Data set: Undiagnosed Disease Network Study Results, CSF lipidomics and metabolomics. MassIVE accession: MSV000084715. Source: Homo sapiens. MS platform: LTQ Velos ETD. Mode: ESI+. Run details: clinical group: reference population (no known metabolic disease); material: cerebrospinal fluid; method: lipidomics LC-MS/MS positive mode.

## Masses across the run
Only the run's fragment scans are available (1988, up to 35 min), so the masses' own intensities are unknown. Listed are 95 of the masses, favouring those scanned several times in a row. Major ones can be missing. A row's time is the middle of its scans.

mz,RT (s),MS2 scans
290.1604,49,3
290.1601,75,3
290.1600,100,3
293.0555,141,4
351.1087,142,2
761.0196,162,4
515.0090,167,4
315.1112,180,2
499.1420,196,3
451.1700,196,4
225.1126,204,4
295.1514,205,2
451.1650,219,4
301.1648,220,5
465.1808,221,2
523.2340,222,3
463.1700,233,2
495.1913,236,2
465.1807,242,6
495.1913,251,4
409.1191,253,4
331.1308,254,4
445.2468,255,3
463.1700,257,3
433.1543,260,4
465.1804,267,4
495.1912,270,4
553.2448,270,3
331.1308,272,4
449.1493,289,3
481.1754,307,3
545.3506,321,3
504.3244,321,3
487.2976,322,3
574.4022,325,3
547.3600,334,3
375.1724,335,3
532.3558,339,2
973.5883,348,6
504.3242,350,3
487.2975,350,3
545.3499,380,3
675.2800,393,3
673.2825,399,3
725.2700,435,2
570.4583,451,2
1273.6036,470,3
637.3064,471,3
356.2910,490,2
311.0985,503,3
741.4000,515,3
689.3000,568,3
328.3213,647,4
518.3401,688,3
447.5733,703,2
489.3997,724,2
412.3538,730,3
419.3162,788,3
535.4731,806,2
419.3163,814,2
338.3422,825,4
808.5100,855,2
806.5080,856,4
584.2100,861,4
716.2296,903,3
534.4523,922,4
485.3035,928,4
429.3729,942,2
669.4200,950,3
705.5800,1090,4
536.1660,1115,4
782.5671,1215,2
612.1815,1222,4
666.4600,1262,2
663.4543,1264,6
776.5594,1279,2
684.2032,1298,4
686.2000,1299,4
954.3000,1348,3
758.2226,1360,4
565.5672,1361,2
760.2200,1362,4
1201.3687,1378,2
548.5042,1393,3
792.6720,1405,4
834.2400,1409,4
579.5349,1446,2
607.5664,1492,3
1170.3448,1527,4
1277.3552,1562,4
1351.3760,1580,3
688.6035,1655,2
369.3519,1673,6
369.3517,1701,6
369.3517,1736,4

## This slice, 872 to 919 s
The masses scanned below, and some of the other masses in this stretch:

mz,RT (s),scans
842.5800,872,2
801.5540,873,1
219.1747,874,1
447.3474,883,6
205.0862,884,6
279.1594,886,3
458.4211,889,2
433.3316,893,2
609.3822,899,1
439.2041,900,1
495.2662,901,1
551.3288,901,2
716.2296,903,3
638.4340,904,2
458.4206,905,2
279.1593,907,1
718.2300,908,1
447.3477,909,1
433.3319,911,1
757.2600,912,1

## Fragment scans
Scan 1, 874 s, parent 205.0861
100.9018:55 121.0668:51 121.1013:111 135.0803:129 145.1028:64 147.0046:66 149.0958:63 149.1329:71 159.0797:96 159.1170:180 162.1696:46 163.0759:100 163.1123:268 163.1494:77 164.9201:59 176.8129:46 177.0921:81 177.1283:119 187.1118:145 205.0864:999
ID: Ion formula probably C12H13O3+. This scan alone may not settle the call.

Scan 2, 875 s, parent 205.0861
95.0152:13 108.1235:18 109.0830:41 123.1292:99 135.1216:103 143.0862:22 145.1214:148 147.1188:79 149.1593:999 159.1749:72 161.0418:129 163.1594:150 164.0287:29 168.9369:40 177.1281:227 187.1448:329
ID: Ion formula probably C12H13O3+. This scan alone may not settle the call. Much of the strong signal is not assigned to this ion.

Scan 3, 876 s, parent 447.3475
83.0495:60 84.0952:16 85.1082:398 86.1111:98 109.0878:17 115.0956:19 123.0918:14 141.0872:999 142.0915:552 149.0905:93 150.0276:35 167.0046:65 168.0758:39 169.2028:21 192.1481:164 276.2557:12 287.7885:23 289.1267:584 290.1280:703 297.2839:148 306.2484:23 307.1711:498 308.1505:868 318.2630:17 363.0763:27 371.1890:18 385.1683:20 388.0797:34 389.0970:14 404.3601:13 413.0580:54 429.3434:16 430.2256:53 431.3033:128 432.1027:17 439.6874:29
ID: Ion formula probably C28H47O4+. Much of the strong signal is not assigned to this ion.

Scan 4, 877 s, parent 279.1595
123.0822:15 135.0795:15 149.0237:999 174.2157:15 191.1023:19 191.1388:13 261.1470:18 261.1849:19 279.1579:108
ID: Tentatively Dibutyl phthalate, CCCCOC(=O)c1ccccc1C(=O)OCCCC or a related isomer (C16H22O4, [M+H]+). Estimated probability 0.52.
Annotated peaks: 149.0237 = C8H5O3+; 279.1579 = C16H23O4+ precursor

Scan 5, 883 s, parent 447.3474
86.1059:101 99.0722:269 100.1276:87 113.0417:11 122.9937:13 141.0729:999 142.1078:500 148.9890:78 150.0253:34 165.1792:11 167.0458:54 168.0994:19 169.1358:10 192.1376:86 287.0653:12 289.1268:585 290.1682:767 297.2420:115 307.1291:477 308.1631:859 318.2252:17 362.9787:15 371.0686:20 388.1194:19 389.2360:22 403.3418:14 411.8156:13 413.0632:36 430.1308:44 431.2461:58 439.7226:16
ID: Ion formula probably C28H47O4+. Much of the strong signal is not assigned to this ion.

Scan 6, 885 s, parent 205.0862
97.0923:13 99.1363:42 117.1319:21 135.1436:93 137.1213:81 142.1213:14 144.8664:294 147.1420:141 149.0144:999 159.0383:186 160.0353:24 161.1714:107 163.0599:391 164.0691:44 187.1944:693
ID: Ion formula probably C12H13O3+. This scan alone may not settle the call. Much of the strong signal is not assigned to this ion.

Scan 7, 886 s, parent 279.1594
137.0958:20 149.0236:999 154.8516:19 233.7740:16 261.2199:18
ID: Ion C16H23O4+, likely [M+H]+ of C16H22O4; structure open. Estimated probability 0.89. Likely class: Benzene and substituted derivatives.
Annotated peaks: 149.0236 = C8H5O3+

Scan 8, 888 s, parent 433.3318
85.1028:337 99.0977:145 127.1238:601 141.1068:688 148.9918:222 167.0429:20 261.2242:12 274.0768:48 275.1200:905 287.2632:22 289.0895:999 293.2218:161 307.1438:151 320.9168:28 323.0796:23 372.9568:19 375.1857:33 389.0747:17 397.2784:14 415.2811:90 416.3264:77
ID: Ion formula probably C27H45O4+. This scan alone may not settle the call. Much of the strong signal is not assigned to this ion.

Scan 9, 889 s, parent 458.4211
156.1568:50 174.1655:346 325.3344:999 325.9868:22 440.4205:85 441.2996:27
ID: Ion formula probably C27H56NO4+. This scan alone may not settle the call. Estimated probability 0.86.

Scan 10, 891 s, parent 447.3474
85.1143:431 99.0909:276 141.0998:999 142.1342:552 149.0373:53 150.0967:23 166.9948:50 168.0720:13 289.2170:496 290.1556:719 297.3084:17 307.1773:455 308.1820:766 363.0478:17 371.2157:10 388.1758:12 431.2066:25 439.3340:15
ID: Ion formula probably C28H47O4+. Much of the strong signal is not assigned to this ion.

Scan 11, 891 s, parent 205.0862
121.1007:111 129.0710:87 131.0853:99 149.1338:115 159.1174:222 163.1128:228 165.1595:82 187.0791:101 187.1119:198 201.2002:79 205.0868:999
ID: Ion formula probably C12H13O3+.

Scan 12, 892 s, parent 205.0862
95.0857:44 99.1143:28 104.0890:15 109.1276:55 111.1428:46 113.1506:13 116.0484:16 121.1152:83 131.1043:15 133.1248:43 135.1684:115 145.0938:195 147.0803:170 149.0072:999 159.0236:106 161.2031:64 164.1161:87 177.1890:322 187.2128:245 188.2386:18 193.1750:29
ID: Ion formula probably C12H13O3+. This scan alone may not settle the call. Much of the strong signal is not assigned to this ion.

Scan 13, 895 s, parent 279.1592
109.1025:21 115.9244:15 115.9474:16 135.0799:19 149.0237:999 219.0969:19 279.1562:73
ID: Tentatively Dibutyl phthalate, CCCCOC(=O)c1ccccc1C(=O)OCCCC or a related isomer (C16H22O4, [M+H]+). Estimated probability 0.52. Likely class: Benzene and substituted derivatives.
Annotated peaks: 149.0237 = C8H5O3+; 279.1562 = C16H23O4+ precursor

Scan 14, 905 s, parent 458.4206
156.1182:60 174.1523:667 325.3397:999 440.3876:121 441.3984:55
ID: Ion formula probably C27H56NO4+. This scan alone may not settle the call.

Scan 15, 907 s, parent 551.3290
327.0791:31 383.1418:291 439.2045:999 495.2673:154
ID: Tentatively bis(2,4-ditert-butylphenyl) phenyl phosphate, CC(C)(C)c1ccc(OP(=O)(Oc2ccccc2)Oc2ccc(C(C)(C)C)cc2C(C)(C)C)c(C(C)(C)C)c1 (C34H47O4P, [M+H]+). Estimated probability 0.55. Likely class: Organic phosphoric acids and derivatives.
Chance of each structure for C34H47O4P [M+H]+: 0.55 bis(2,4-ditert-butylphenyl) phenyl phosphate, CC(C)(C)c1ccc(OP(=O)(Oc2ccccc2)Oc2ccc(C(C)(C)C)cc2C(C)(C)C)c(C(C)(C)C)c1; 0.45 none of these
Annotated peaks: 383.1418 = C22H24O4P+; 439.2045 = C26H32O4P+; 495.2673 = C30H40O4P+ loss of C4H8

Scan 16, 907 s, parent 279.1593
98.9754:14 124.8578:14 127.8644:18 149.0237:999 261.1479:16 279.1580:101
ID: Ion C16H23O4+, likely [M+H]+ of C16H22O4; structure open. Estimated probability 0.83.
Chance of each structure for C16H22O4 [M+H]+: 0.34 Dibutyl phthalate, CCCCOC(=O)c1ccccc1C(=O)OCCCC; 0.05 Diisobutyl phthalate, CC(C)COC(=O)c1ccccc1C(=O)OCC(C)C; 0.04 Octyl hydrogen phthalate, CCCCCCCCOC(=O)c1ccccc1C(=O)O; 0.57 none of these
Annotated peaks: 149.0237 = C8H5O3+; 279.1580 = C16H23O4+ precursor

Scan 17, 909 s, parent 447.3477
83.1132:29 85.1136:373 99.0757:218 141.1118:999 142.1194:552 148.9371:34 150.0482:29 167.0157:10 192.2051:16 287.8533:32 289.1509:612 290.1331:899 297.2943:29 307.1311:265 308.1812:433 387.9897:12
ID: Ion formula probably C28H47O4+. This scan alone may not settle the call. Much of the strong signal is not assigned to this ion.

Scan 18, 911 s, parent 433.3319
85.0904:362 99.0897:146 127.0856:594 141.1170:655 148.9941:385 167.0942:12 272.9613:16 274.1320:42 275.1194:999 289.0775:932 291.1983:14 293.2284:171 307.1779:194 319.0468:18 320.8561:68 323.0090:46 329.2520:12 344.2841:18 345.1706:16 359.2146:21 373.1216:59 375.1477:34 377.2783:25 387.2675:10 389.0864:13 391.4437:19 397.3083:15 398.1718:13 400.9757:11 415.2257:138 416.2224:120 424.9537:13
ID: Ion formula probably C27H45O4+. This scan alone may not settle the call. Much of the strong signal is not assigned to this ion.

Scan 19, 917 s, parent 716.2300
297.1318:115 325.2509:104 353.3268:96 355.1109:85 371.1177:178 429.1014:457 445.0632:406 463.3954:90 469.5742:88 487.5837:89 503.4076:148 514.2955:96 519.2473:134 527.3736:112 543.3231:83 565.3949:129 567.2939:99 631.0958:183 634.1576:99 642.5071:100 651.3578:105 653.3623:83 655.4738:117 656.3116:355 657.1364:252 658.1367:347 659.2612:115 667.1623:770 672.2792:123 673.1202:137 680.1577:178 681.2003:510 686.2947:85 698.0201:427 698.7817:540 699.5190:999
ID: Reads as siloxane background ion. This scan alone may not settle the call. Estimated probability 0.93.

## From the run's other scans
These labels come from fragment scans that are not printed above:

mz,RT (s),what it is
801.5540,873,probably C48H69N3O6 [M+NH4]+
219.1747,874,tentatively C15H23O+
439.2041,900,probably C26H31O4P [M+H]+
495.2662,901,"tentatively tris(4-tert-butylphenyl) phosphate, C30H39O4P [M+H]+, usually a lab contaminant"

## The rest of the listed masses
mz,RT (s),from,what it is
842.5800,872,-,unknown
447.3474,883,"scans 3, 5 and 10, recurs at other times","tentatively C28H47O4+ (the spectrum may be mixed) (perhaps background, or a peak's tail)"
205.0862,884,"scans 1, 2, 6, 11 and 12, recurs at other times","tentatively C12H13O3+ (perhaps background, or a peak's tail)"
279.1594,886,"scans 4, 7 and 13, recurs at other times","tentatively Dibutyl phthalate or an isomer, C16H22O4 [M+H]+, usually a lab contaminant (perhaps background, or a peak's tail)"
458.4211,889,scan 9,tentatively C27H56NO4+
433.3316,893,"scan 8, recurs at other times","tentatively C27H45O4+ (the spectrum may be mixed) (perhaps background, or a peak's tail)"
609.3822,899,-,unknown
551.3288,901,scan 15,"tentatively bis(2,4-ditert-butylphenyl) phenyl phosphate, C34H47O4P [M+H]+, usually a lab contaminant"
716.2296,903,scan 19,probably a siloxane background ion
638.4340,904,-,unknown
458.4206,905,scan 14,tentatively C27H56NO4+
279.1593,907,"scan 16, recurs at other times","probably C16H22O4 [M+H]+ (perhaps background, or a peak's tail)"
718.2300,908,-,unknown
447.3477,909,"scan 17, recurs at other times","tentatively C28H47O4+ (the spectrum may be mixed) (perhaps background, or a peak's tail)"
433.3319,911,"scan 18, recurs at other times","tentatively C27H45O4+ (the spectrum may be mixed) (perhaps background, or a peak's tail)"
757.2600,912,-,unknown